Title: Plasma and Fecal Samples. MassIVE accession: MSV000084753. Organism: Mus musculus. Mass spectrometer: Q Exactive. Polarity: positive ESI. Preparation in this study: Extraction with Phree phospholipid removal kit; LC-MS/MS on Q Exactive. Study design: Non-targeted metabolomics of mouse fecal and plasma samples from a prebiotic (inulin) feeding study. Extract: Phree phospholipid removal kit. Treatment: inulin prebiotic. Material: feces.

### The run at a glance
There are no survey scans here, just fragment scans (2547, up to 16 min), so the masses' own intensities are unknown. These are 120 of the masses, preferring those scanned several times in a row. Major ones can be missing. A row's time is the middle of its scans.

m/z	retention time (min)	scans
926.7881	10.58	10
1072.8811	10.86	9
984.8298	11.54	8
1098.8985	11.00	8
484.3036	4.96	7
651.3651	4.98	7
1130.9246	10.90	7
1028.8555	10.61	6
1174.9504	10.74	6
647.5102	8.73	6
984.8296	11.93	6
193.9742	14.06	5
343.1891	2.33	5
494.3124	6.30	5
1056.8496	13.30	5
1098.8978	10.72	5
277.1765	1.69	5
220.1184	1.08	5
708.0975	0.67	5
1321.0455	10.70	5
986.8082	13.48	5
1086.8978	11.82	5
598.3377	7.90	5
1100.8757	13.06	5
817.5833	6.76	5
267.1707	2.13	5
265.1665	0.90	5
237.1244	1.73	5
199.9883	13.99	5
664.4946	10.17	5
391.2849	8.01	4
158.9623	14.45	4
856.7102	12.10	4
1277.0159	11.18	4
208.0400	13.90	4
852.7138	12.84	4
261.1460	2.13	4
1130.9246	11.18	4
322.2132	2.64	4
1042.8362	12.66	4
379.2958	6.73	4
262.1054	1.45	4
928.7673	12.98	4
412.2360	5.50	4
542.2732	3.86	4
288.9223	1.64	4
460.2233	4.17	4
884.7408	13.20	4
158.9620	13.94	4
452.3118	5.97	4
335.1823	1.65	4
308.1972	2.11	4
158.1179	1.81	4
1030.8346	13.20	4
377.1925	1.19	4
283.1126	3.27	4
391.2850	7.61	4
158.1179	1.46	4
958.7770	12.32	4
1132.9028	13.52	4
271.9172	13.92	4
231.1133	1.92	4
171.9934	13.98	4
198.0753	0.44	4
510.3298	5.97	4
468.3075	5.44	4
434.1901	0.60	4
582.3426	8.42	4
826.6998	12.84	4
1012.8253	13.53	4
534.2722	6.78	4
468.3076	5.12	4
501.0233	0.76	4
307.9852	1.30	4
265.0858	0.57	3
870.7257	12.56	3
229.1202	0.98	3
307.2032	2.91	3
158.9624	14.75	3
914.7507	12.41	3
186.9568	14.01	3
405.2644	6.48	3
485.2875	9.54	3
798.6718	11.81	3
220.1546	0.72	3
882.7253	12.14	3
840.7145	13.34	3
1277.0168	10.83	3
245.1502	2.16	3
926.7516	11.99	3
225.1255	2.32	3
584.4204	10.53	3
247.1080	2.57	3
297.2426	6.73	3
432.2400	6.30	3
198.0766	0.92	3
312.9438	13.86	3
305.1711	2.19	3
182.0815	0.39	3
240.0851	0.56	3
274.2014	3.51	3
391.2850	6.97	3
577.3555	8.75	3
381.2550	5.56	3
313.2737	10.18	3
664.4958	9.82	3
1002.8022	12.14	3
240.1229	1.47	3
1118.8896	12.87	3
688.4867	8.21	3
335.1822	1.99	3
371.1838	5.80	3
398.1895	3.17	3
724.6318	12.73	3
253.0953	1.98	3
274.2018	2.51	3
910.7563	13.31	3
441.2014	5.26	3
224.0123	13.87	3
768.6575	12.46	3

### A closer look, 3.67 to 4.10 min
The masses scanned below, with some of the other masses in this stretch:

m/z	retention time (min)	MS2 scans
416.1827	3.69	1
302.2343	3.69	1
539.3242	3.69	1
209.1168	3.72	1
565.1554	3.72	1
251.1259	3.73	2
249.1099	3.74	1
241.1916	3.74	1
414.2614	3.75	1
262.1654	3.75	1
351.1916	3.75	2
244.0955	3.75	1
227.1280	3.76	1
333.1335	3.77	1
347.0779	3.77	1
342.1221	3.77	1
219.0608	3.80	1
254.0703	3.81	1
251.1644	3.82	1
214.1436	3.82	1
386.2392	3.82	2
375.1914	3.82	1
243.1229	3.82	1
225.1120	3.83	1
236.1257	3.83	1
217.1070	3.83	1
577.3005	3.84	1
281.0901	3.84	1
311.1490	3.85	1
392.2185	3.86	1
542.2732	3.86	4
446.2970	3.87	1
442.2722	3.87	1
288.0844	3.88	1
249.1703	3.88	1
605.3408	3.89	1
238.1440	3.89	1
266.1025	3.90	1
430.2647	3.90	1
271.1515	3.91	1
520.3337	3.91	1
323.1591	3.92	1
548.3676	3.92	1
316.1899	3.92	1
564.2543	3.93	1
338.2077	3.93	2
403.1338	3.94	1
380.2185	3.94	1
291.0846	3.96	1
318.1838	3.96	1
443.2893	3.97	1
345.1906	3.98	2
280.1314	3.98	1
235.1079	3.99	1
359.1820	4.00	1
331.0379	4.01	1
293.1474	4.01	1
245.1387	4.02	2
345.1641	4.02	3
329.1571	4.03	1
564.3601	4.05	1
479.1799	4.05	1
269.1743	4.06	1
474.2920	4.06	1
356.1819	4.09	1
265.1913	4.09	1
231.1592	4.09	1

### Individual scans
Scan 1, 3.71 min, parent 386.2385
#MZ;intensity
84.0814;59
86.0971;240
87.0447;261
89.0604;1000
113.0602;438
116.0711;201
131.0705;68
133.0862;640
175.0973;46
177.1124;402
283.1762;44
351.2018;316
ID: Composition C16H36NO9+; not identified further. This scan alone may not settle the call.
Annotated peaks:
- 87.0447 C4H7O2+
- 89.0604 C4H9O2+
- 113.0602 C6H9O2+
- 131.0705 C6H11O3+
- 133.0862 C6H13O3+
- 175.0973 C8H15O4+
- 177.1124 C8H17O4+
- 283.1762 C12H27O7+
- 351.2018 C16H31O8+

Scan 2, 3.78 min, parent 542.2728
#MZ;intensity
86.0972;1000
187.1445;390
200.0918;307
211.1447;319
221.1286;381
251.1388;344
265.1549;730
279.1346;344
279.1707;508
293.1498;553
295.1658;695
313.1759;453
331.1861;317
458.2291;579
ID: Ion C25H40N3O10+, likely [M+H]+ of C25H39N3O10; structure open. Likely class: Carboxylic acids and derivatives.
Structure candidates for C25H39N3O10 [M+H]+, most likely first:
- CC(C)CC(NC(=O)C(NCC(=O)C(O)C(O)C(O)CO)C(C)O)C(=O)NC(Cc1ccccc1)C(=O)O (in silico) 0.18
- CCC(C)C(NC(=O)C(NCC(=O)C(O)C(O)C(O)CO)C(C)O)C(=O)NC(Cc1ccccc1)C(=O)O (in silico) 0.03
- not listed 0.79
Annotated peaks:
- 86.0972 C5H12N+
- 187.1445 C9H19N2O2+
- 200.0918 C9H14NO4+
- 211.1447 C11H19N2O2+
- 221.1286 C12H17N2O2+
- 251.1388 C13H19N2O3+
- 265.1549 C14H21N2O3+
- 279.1346 C14H19N2O4+
- 279.1707 C15H23N2O3+
- 293.1498 C15H21N2O4+
- 295.1658 C15H23N2O4+
- 313.1759 C15H25N2O5+
- 331.1861 C15H27N2O6+
- 458.2291 C24H32N3O6+

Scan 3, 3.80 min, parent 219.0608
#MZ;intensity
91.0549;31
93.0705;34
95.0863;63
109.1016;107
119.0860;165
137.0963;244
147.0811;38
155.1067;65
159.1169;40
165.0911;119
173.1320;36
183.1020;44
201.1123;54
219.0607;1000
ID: Small ions: 119.0860 C9H11+, 93.0705 C7H9+, 91.0549 C7H7+. No confident formula. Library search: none.

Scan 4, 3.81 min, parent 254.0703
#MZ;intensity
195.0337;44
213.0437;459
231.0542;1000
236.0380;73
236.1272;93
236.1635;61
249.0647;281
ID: Likely metal adduct ion.

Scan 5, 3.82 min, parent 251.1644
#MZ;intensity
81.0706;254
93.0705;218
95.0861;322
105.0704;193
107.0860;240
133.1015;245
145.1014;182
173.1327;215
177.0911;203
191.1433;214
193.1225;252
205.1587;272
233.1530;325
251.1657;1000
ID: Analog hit: Dihydroartemisinin | CC1CCC2C(C)C(O)OC3OC4(C)CCC1C32OO4 | [M+H-2H2O]+ | delta +2.0157 | +H2. That gives C15H23O3+. The link is tentative.
Annotated peaks:
- 81.0706 C6H9+
- 93.0705 C7H9+
- 95.0861 C7H11+
- 105.0704 C8H9+
- 107.0860 C8H11+
- 133.1015 C10H13+
- 145.1014 C11H13+
- 173.1327 C13H17+
- 191.1433 C13H19O+
- 193.1225 C12H17O2+
- 205.1587 C14H21O+
- 233.1530 C15H21O2+
- 251.1657 C15H23O3+ (precursor)

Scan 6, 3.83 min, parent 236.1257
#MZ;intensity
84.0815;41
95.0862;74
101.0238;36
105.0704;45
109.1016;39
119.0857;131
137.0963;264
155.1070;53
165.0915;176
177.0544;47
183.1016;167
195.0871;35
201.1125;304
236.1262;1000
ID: Composition C11H19NNaO3+; not identified further. Another ion of the same compound would help confirm this.
Annotated peaks:
- 84.0815 C5H10N+
- 95.0862 C7H11+
- 101.0238 C4H5O3+
- 105.0704 C8H9+
- 109.1016 C8H13+
- 119.0857 C9H11+
- 137.0963 C9H13O+
- 155.1070 C9H15O2+
- 165.0915 C10H13O2+
- 183.1016 C10H15O3+
- 236.1262 C11H19NNaO3+ (precursor)

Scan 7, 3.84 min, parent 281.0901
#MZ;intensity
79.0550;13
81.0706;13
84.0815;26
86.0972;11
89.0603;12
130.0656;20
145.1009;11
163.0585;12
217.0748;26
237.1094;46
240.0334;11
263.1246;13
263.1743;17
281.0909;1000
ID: Mass differences fit CH2O2 + H2O to 217.0748. Small ions: 145.1009 C11H13+, 130.0656 C9H8N+, 89.0603 C4H9O2+, 86.0972 C5H12N+, 84.0815 C5H10N+, 81.0706 C6H9+, 79.0550 C6H7+. Commonly read as 130.0656 (indole methylene), 89.0603 (polyethylene glycol unit), 86.0972 (leucine or isoleucine immonium), though other structures fit. Formula candidates: C9H18N2O6P+, score 0.37. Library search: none.

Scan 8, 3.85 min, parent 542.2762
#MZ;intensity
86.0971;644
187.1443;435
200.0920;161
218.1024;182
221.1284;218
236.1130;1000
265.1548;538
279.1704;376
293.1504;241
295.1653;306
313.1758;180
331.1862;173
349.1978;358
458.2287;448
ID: Small ions: 86.0971 C5H12N+. Commonly read as 86.0971 (leucine or isoleucine immonium), though other structures fit. No confident formula. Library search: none.

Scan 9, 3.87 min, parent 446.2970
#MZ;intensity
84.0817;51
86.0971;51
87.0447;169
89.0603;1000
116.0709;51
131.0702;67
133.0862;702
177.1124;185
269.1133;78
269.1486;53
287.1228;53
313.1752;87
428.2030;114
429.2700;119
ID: Ion C19H44NO10+, likely [M+NH4]+ of C19H40O10; structure open.
Structure candidates for C19H40O10 [M+NH4]+, most likely first:
- CC(O)COCCOCCOCCOCCOCCOCCOCCOCCO 0.27
- CC(CO)OCCOCCOCCOCCOCCOCCOCCOCCO (in silico) 0.09
- nonaethylene glycol monomethyl ether, COCCOCCOCCOCCOCCOCCOCCOCCOCCO 0.07
- OCCCOCCOCCOCCOCCOCCOCCOCCOCCO (in silico) 0.04
- not listed 0.53
Annotated peaks:
- 87.0447 C4H7O2+
- 89.0603 C4H9O2+
- 131.0702 C6H11O3+
- 133.0862 C6H13O3+
- 177.1124 C8H17O4+
- 429.2700 C19H41O10+

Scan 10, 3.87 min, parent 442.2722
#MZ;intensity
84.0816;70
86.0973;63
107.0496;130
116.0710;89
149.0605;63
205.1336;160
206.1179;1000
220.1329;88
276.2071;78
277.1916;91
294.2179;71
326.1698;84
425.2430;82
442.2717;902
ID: Ion C25H36N3O4+, likely [M+H]+ of C25H35N3O4; structure open.
Structure candidates for C25H35N3O4 [M+H]+, most likely first:
- NCCCCN(CCCNC(=O)CCc1ccc(O)cc1)C(=O)CCc1ccc(O)cc1 (in silico) 0.16
- O=C(CCc1ccc(O)cc1)NCCCCNCCCNC(=O)CCc1ccc(O)cc1 (in silico) 0.06
- not listed 0.78
Annotated peaks:
- 84.0816 C5H10N+
- 86.0973 C5H12N+
- 107.0496 C7H7O+
- 116.0710 C5H10NO2+
- 149.0605 C9H9O2+
- 205.1336 C12H17N2O+
- 206.1179 C12H16NO2+
- 220.1329 C13H18NO2+
- 276.2071 C16H26N3O+
- 277.1916 C16H25N2O2+
- 294.2179 C16H28N3O2+
- 425.2430 C25H33N2O4+
- 442.2717 C25H36N3O4+ (precursor)

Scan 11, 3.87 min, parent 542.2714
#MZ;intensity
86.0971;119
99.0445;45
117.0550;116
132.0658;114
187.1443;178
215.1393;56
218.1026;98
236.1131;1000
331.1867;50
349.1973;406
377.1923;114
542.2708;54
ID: Ion C25H40N3O10+, likely [M+H]+ of C25H39N3O10; structure open.
Structure candidates for C25H39N3O10 [M+H]+, most likely first:
- CCC(C)C(NC(=O)C(NCC(=O)C(O)C(O)C(O)CO)C(C)O)C(=O)NC(Cc1ccccc1)C(=O)O (in silico) 0.08
- CC(C)CC(NC(=O)C(NCC(=O)C(O)C(O)C(O)CO)C(C)O)C(=O)NC(Cc1ccccc1)C(=O)O (in silico) 0.07
- not listed 0.85
Annotated peaks:
- 86.0971 C5H12N+
- 99.0445 C5H7O2+
- 117.0550 C5H9O3+
- 132.0658 C5H10NO3+
- 187.1443 C9H19N2O2+
- 215.1393 C10H19N2O3+
- 218.1026 C9H16NO5+
- 236.1131 C9H18NO6+
- 331.1867 C15H27N2O6+
- 349.1973 C15H29N2O7+
- 377.1923 C16H29N2O8+
- 542.2708 C25H40N3O10+ (precursor)

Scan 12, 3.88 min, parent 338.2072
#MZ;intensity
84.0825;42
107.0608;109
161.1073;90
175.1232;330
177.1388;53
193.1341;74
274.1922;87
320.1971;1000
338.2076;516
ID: Ion C17H28N3O4+, likely [M+H]+ of C17H27N3O4; structure open.
Annotated peaks:
- 107.0608 C6H7N2+
- 161.1073 C10H13N2+
- 175.1232 C11H15N2+
- 177.1388 C11H17N2+
- 193.1341 C11H17N2O+
- 274.1922 C16H24N3O+
- 320.1971 C17H26N3O3+
- 338.2076 C17H28N3O4+ (precursor)

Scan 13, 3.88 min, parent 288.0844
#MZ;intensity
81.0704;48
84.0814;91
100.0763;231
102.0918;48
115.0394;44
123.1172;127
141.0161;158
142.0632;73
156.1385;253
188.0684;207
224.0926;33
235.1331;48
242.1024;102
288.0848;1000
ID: Ion C13H15NNaO5+, likely [M+Na]+ of C13H15NO5; structure open.
Structure candidates for C13H15NO5 [M+Na]+, most likely first:
- N-succinyl-phenylalanine, O=C(O)CCC(=O)NC(Cc1ccccc1)C(=O)O 0.49
- not listed 0.51
Annotated peaks:
- 81.0704 C6H9+
- 84.0814 C5H10N+
- 100.0763 C5H10NO+
- 102.0918 C5H12NO+
- 115.0394 C5H7O3+
- 141.0161 C4H6NaO4+
- 142.0632 C8H9NNa+
- 188.0684 C9H11NNaO2+
- 224.0926 C11H14NO4+
- 288.0848 C13H15NNaO5+ (precursor)

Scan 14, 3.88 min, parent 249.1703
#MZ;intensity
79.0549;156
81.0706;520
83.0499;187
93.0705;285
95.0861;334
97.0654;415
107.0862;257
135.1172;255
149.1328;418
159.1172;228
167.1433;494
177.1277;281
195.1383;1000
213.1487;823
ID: Ion C12H25O5+, likely [M+H]+ of C12H24O5; structure open.
Structure candidates for C12H24O5 [M+H]+, most likely first:
- O=C(O)CCCCCCCCC(O)C(O)CO (in silico) 0.09
- O=C(O)CCCCCCCC(O)C(O)CCO (in silico) 0.03
- not listed 0.88
Annotated peaks:
- 79.0549 C6H7+
- 81.0706 C6H9+
- 83.0499 C5H7O+
- 93.0705 C7H9+
- 95.0861 C7H11+
- 97.0654 C6H9O+
- 107.0862 C8H11+
- 135.1172 C10H15+
- 149.1328 C11H17+
- 159.1172 C12H15+
- 167.1433 C11H19O+
- 177.1277 C12H17O+
- 195.1383 C12H19O2+
- 213.1487 C12H21O3+

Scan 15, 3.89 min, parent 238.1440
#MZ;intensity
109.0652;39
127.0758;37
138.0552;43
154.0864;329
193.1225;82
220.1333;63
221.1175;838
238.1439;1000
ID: Composition C13H20NO3+; not identified further.
Annotated peaks:
- 109.0652 C7H9O+
- 127.0758 C7H11O2+
- 138.0552 C7H8NO2+
- 154.0864 C8H12NO2+
- 193.1225 C12H17O2+
- 220.1333 C13H18NO2+
- 221.1175 C13H17O3+
- 238.1439 C13H20NO3+ (precursor)

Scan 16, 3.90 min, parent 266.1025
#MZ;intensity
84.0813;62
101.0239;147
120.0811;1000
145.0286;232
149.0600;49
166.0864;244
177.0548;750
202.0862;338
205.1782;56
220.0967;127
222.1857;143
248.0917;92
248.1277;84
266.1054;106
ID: Appears at about the same time as scan 13, and the two masses fit one molecule, C13H15NO5, as [M+Na]+ there and [M+H]+ here. Tentatively N-succinyl-phenylalanine, O=C(O)CCC(=O)NC(Cc1ccccc1)C(=O)O (C13H15NO5, [M+H]+). Likely class: Carboxylic acids and derivatives.
Structure candidates for C13H15NO5 [M+H]+, most likely first:
- N-succinyl-phenylalanine, O=C(O)CCC(=O)NC(Cc1ccccc1)C(=O)O 0.60
- not listed 0.40
Annotated peaks:
- 84.0813 C5H10N+
- 101.0239 C4H5O3+
- 120.0811 C8H10N+
- 145.0286 C9H5O2+
- 149.0600 C9H9O2+
- 166.0864 C9H12NO2+
- 177.0548 C10H9O3+
- 202.0862 C12H12NO2+
- 220.0967 C12H14NO3+
- 248.0917 C13H14NO4+
- 266.1054 C13H16NO5+ (precursor)

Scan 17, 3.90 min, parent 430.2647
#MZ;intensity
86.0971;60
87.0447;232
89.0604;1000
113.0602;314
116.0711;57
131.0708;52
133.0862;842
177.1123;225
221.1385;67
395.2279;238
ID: Ion C18H40NO10+, likely [M+NH4]+ of C18H36O10; structure open.
Structure candidates for C18H36O10 [M+NH4]+, most likely first:
- O=C(O)CCCOCCOCCOCCOCCOCCOCCOCCO (in silico) 0.08
- COC(=O)CCOCCOCCOCCOCCOCCOCCOCCO 0.08
- O=CCOCCOCCOCCOCCOCCOCCOCCOCCO (in silico) 0.04
- not listed 0.80
Annotated peaks:
- 87.0447 C4H7O2+
- 89.0604 C4H9O2+
- 113.0602 C6H9O2+
- 131.0708 C6H11O3+
- 133.0862 C6H13O3+
- 177.1123 C8H17O4+
- 221.1385 C10H21O5+
- 395.2279 C18H35O9+

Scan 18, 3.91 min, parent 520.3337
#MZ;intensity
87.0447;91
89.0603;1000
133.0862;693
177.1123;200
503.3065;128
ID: [M+NH4]+ of undecaethylene glycol (C22H46O12); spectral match. C(COCCO)OCCOCCOCCOCCOCCOCCOCCOCCOCCO.
Annotated peaks:
- 87.0447 C4H7O2+
- 89.0603 C4H9O2+ (piece *CCOCCO)
- 133.0862 C6H13O3+ (piece *CCOCCOCCO)
- 177.1123 C8H17O4+ (piece *CCOCCOCCOCCO)
- 503.3065 C22H47O12+

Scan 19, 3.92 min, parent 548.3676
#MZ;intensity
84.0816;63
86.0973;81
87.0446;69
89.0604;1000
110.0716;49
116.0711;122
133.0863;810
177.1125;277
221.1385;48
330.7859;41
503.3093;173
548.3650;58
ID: Ion C24H54NO12+, likely [M+NH4]+ of C24H50O12; structure open.
Structure candidates for C24H50O12 [M+NH4]+, most likely first:
- CCOCCOCCOCCOCCOCCOCCOCCOCCOCCOCCOCCO (in silico) 0.13
- not listed 0.87
Annotated peaks:
- 87.0446 C4H7O2+
- 89.0604 C4H9O2+
- 133.0863 C6H13O3+
- 177.1125 C8H17O4+
- 221.1385 C10H21O5+
- 503.3093 C22H47O12+
- 548.3650 C24H54NO12+ (precursor)

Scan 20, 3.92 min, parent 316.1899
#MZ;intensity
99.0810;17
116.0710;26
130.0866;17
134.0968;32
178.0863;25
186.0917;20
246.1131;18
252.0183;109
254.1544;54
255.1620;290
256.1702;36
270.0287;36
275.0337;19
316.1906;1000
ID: Mass differences fit C2H4O2 to 256.1702. Small ions: 134.0968 C9H12N+, 130.0866 C6H12NO2+, 116.0710 C5H10NO2+, 99.0810 C6H11O+. No confident formula. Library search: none.

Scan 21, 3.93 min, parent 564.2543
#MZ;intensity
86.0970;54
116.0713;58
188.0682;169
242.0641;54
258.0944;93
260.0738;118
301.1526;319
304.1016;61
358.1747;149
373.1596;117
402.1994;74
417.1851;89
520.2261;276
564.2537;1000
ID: Elutes with scan 2, and together they fit one molecule, C25H39N3O10, as [M+H]+ there and [M+Na]+ here. That would make the ion C25H39N3NaO10+.
Annotated peaks:
- 86.0970 C5H12N+
- 116.0713 C5H10NO2+
- 188.0682 C9H11NNaO2+
- 242.0641 C8H13NNaO6+
- 301.1526 C15H22N2NaO3+
- 304.1016 C10H19NNaO8+
- 358.1747 C17H25N3NaO4+
- 402.1994 C19H29N3NaO5+
- 417.1851 C16H30N2NaO9+
- 520.2261 C23H35N3NaO9+
- 564.2537 C25H39N3NaO10+ (precursor)

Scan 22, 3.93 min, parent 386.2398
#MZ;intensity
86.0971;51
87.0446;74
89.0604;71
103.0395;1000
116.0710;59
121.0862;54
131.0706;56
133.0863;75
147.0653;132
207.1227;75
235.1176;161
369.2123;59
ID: Ion C16H36NO9+, likely [M+NH4]+ of C16H32O9; structure open. Likely class: Carboxylic acids and derivatives.
Annotated peaks:
- 87.0446 C4H7O2+
- 89.0604 C4H9O2+
- 103.0395 C4H7O3+
- 121.0862 C5H13O3+
- 131.0706 C6H11O3+
- 133.0863 C6H13O3+
- 147.0653 C6H11O4+
- 207.1227 C9H19O5+
- 369.2123 C16H33O9+

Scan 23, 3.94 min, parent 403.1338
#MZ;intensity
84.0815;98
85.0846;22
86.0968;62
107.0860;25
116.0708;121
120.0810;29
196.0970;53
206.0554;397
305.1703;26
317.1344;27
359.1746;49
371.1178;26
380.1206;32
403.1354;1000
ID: Small ions: 120.0810 C8H10N+, 116.0708 C5H10NO2+, 107.0860 C8H11+, 86.0968 C5H12N+, 84.0815 C5H10N+. Commonly read as 86.0968 (leucine or isoleucine immonium), 84.0815 (lysine or pipecolate immonium), though other structures fit. No confident formula. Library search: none.

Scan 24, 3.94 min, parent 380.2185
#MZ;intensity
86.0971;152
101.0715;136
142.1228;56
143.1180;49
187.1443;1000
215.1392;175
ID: Ion C19H30N3O5+, likely [M+H]+ of C19H29N3O5; structure open. Likely class: Polypeptides.
Structure candidates for C19H29N3O5 [M+H]+, most likely first:
- Thr-Ile-Phe, CCC(C)C(NC(=O)C(N)C(C)O)C(=O)NC(Cc1ccccc1)C(=O)O 0.44
- Thr-Leu-Phe, CC(C)CC(NC(=O)C(N)C(C)O)C(=O)NC(Cc1ccccc1)C(=O)O 0.07
- not listed 0.49
Annotated peaks:
- 86.0971 C5H12N+
- 101.0715 C4H9N2O+
- 142.1228 C8H16NO+
- 143.1180 C7H15N2O+
- 187.1443 C9H19N2O2+
- 215.1392 C10H19N2O3+

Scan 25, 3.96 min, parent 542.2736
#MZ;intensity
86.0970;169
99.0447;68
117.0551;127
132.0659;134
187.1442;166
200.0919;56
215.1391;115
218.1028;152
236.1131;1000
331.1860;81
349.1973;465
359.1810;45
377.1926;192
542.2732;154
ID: Ion C25H40N3O10+, likely [M+H]+ of C25H39N3O10; structure open. Likely class: Carboxylic acids and derivatives.
Structure candidates for C25H39N3O10 [M+H]+, most likely first:
- CCC(C)C(NC(=O)C(NCC(=O)C(O)C(O)C(O)CO)C(C)O)C(=O)NC(Cc1ccccc1)C(=O)O (in silico) 0.08
- CC(C)CC(NC(=O)C(NCC(=O)C(O)C(O)C(O)CO)C(C)O)C(=O)NC(Cc1ccccc1)C(=O)O (in silico) 0.07
- not listed 0.85
Annotated peaks:
- 86.0970 C5H12N+
- 99.0447 C5H7O2+
- 117.0551 C5H9O3+
- 132.0659 C5H10NO3+
- 187.1442 C9H19N2O2+
- 200.0919 C9H14NO4+
- 215.1391 C10H19N2O3+
- 218.1028 C9H16NO5+
- 236.1131 C9H18NO6+
- 331.1860 C15H27N2O6+
- 349.1973 C15H29N2O7+
- 359.1810 C16H27N2O7+
- 377.1926 C16H29N2O8+
- 542.2732 C25H40N3O10+ (precursor)

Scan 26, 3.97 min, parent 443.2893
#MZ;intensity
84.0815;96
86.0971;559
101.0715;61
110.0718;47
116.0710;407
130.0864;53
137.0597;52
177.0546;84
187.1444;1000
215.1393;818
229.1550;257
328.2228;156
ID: Ion C21H39N4O6+, likely [M+H]+ of C21H38N4O6; structure open.
Structure candidates for C21H38N4O6 [M+H]+, most likely first:
- CCC(C)C(NC(=O)C(N)C(C)O)C(=O)NC(C(=O)N1CCCC1C(=O)O)C(C)CC (in silico) 0.07
- CCC(C)C(NC(=O)C(N)C(C)O)C(=O)NC(CC(C)C)C(=O)N1CCCC1C(=O)O (in silico) 0.04
- not listed 0.89
Annotated peaks:
- 84.0815 C5H10N+
- 86.0971 C5H12N+
- 101.0715 C4H9N2O+
- 110.0718 C5H8N3+
- 116.0710 C5H10NO2+
- 130.0864 C6H12NO2+
- 137.0597 C8H9O2+
- 177.0546 C10H9O3+
- 187.1444 C9H19N2O2+
- 215.1393 C10H19N2O3+
- 229.1550 C11H21N2O3+
- 328.2228 C16H30N3O4+

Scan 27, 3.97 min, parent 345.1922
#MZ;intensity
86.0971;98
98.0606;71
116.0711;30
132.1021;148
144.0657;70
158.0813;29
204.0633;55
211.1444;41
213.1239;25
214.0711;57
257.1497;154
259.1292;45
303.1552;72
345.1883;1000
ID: Small ions: 144.0657 C6H10NO3+, 132.1021 C6H14NO2+, 116.0711 C5H10NO2+, 98.0606 C5H8NO+, 86.0971 C5H12N+. Commonly read as 86.0971 (leucine or isoleucine immonium), though other structures fit. No confident formula. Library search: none.

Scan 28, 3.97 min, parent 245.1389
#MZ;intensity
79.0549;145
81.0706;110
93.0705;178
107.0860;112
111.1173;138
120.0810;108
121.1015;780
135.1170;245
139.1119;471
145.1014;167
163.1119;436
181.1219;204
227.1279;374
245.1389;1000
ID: The ion is best explained as C12H21O5+.
Annotated peaks:
- 79.0549 C6H7+
- 81.0706 C6H9+
- 93.0705 C7H9+
- 107.0860 C8H11+
- 111.1173 C8H15+
- 121.1015 C9H13+
- 135.1170 C10H15+
- 139.1119 C9H15O+
- 145.1014 C11H13+
- 163.1119 C11H15O+
- 181.1219 C11H17O2+
- 227.1279 C12H19O4+
- 245.1389 C12H21O5+ (precursor)

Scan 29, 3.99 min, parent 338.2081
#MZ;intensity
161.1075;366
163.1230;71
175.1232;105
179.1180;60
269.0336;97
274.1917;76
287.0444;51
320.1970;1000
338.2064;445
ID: Ion C17H28N3O4+, likely [M+H]+ of C17H27N3O4; structure open.
Annotated peaks:
- 161.1075 C10H13N2+
- 163.1230 C10H15N2+
- 175.1232 C11H15N2+
- 179.1180 C10H15N2O+
- 274.1917 C16H24N3O+
- 320.1970 C17H26N3O3+
- 338.2064 C17H28N3O4+ (precursor)

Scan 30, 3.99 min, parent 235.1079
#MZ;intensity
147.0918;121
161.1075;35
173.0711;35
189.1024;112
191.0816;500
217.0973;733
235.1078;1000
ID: Composition C12H15N2O3+; not identified further.
Annotated peaks:
- 147.0918 C9H11N2+
- 161.1075 C10H13N2+
- 173.0711 C10H9N2O+
- 189.1024 C11H13N2O+
- 191.0816 C10H11N2O2+
- 217.0973 C12H13N2O2+
- 235.1078 C12H15N2O3+ (precursor)

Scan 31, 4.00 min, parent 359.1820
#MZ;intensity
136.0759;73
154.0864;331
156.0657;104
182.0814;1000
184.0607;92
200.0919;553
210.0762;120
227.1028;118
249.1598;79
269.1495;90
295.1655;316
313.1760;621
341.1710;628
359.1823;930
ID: Ion C16H27N2O7+, likely [M+H]+ of C16H26N2O7; structure open. Likely class: Carboxylic acids and derivatives.
Annotated peaks:
- 136.0759 C8H10NO+
- 154.0864 C8H12NO2+
- 156.0657 C7H10NO3+
- 182.0814 C9H12NO3+
- 184.0607 C8H10NO4+
- 200.0919 C9H14NO4+
- 210.0762 C10H12NO4+
- 227.1028 C10H15N2O4+
- 249.1598 C14H21N2O2+
- 269.1495 C13H21N2O4+
- 295.1655 C15H23N2O4+
- 313.1760 C15H25N2O5+
- 341.1710 C16H25N2O6+
- 359.1823 C16H27N2O7+ (precursor)

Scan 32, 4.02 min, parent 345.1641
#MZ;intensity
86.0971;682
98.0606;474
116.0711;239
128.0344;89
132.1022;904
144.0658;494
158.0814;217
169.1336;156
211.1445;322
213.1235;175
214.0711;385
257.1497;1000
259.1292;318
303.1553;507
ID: Small ions: 144.0658 C6H10NO3+, 132.1022 C6H14NO2+, 128.0344 C5H6NO3+, 116.0711 C5H10NO2+, 98.0606 C5H8NO+, 86.0971 C5H12N+. Commonly read as 86.0971 (leucine or isoleucine immonium), though other structures fit. No confident formula. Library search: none.

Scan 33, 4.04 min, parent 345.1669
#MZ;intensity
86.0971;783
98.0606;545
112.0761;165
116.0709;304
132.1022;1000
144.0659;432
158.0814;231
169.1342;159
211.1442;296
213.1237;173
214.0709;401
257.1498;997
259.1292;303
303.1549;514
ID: Ion formula probably C15H25N2O7+.
Annotated peaks:
- 86.0971 C5H12N+
- 98.0606 C5H8NO+
- 112.0761 C6H10NO+
- 116.0709 C5H10NO2+
- 132.1022 C6H14NO2+
- 144.0659 C6H10NO3+
- 158.0814 C7H12NO3+
- 169.1342 C9H17N2O+
- 211.1442 C11H19N2O2+
- 213.1237 C10H17N2O3+
- 214.0709 C9H12NO5+
- 257.1498 C12H21N2O4+
- 259.1292 C11H19N2O5+
- 303.1549 C13H23N2O6+

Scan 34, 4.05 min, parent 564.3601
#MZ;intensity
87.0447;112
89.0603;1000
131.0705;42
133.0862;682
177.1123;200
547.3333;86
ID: Putatively dodecaethylene glycol (C24H50O13, [M+NH4]+): C(COCCOCCOCCOCCOCCOCCOCCOCCO)OCCOCCOCCO.
Annotated peaks:
- 87.0447 C4H7O2+
- 89.0603 C4H9O2+ (piece *CCOCCO)
- 131.0705 C6H11O3+
- 133.0862 C6H13O3+ (piece *CCOCCOCCO)
- 177.1123 C8H17O4+ (piece *CCOCCOCCOCCO)
- 547.3333 C24H51O13+

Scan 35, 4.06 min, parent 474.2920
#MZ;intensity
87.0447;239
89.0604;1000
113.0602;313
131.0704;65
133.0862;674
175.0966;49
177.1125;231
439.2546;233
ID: Ion C20H44NO11+, likely [M+NH4]+ of C20H40O11; structure open.
Structure candidates for C20H40O11 [M+NH4]+, most likely first:
- O=C(O)CCCOCCOCCOCCOCCOCCOCCOCCOCCO (in silico) 0.07
- COC(=O)CCOCCOCCOCCOCCOCCOCCOCCOCCO 0.06
- not listed 0.87
Annotated peaks:
- 87.0447 C4H7O2+
- 89.0604 C4H9O2+
- 113.0602 C6H9O2+
- 131.0704 C6H11O3+
- 133.0862 C6H13O3+
- 175.0966 C8H15O4+
- 177.1125 C8H17O4+
- 439.2546 C20H39O10+

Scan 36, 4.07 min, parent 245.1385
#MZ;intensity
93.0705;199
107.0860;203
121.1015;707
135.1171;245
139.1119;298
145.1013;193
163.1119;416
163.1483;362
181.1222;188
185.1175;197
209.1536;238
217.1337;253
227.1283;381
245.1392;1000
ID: Best formula C12H20O5 as [M+H]+; not identified further.
Annotated peaks:
- 93.0705 C7H9+
- 107.0860 C8H11+
- 121.1015 C9H13+
- 135.1171 C10H15+
- 139.1119 C9H15O+
- 145.1013 C11H13+
- 163.1119 C11H15O+
- 181.1222 C11H17O2+
- 185.1175 C10H17O3+
- 227.1283 C12H19O4+
- 245.1392 C12H21O5+ (precursor)

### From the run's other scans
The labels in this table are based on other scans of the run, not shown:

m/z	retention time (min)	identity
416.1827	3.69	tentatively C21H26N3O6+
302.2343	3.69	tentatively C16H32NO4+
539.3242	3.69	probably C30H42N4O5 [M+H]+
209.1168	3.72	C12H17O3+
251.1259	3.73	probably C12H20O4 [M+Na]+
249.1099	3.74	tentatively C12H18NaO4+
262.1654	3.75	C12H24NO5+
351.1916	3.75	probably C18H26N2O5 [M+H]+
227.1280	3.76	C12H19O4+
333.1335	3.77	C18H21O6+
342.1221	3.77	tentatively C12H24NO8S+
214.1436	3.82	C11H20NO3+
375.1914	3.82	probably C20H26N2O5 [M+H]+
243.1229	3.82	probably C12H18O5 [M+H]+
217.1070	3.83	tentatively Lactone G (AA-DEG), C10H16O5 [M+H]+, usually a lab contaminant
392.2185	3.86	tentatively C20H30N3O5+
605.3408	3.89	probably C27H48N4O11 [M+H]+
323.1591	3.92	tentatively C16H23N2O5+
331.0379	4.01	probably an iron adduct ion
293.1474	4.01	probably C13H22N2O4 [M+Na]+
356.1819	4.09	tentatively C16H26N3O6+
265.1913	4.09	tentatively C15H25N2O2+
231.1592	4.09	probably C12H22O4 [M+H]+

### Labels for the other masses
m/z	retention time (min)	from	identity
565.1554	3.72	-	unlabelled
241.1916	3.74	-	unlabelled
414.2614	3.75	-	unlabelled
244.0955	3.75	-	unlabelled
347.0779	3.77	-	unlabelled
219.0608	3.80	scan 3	unlabelled
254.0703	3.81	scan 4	probably a metal adduct ion
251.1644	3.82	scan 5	C15H23O3+
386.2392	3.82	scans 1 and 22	probably C16H32O9 [M+NH4]+, in a PEG-type series, so probably a contaminant
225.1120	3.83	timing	probably [M+H-H2O]+ of the molecule that gives 243.1229 (C12H18O5)
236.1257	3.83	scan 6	probably C11H19NNaO3+
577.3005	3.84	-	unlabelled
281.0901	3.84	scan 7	unlabelled
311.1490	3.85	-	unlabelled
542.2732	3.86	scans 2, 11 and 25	probably C25H39N3O10 [M+H]+
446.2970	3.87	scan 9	probably C19H40O10 [M+NH4]+
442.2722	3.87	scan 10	probably C25H35N3O4 [M+H]+
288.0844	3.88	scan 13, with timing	probably [M+Na]+ of the molecule that gives 266.1025 (tentatively N-succinyl-phenylalanine)
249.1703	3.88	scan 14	probably C12H24O5 [M+H]+
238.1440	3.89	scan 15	C13H20NO3+
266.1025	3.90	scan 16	tentatively N-succinyl-phenylalanine, C13H15NO5 [M+H]+
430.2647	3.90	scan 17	probably C18H36O10 [M+NH4]+, in a PEG-type series, so probably a contaminant
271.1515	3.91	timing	probably [M+Na]+ of the molecule that gives 249.1703 (C12H24O5)
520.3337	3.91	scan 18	putatively undecaethylene glycol, C22H46O12 [M+NH4]+, usually a lab contaminant
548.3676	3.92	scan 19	probably C24H50O12 [M+NH4]+
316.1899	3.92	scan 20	unlabelled
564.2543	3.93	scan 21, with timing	probably [M+Na]+ of the molecule that gives 542.2732 (C25H39N3O10)
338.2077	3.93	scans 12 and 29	probably C17H27N3O4 [M+H]+
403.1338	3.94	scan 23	unlabelled
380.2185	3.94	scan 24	probably C19H29N3O5 [M+H]+
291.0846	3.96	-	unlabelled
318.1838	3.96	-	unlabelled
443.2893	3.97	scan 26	probably C21H38N4O6 [M+H]+
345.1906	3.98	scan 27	unlabelled
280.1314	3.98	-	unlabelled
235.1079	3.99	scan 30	C12H15N2O3+
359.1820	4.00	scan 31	probably C16H26N2O7 [M+H]+
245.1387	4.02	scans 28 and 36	probably C12H20O5 [M+H]+
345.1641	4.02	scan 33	tentatively C15H25N2O7+
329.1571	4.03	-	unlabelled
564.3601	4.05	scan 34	putatively dodecaethylene glycol, C24H50O13 [M+NH4]+, usually a lab contaminant
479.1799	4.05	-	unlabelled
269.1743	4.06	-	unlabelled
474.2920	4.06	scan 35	probably C20H40O11 [M+NH4]+, in a PEG-type series, so probably a contaminant

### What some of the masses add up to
- At 3.82 min, 2 masses probably come from one molecule, C12H18O5: 243.1229 [M+H]+ and 225.1120 [M+H-H2O]+.
- At 3.86 min, 2 masses probably come from one molecule, C25H39N3O10: 542.2732 [M+H]+ and 564.2543 [M+Na]+.
- At 3.88 min, 2 masses probably come from one molecule, C12H24O5: 249.1703 [M+H]+ and 271.1515 [M+Na]+.
- At 3.90 min, 2 masses probably come from one molecule, tentatively N-succinyl-phenylalanine (C13H15NO5): 266.1025 [M+H]+ and 288.0844 [M+Na]+.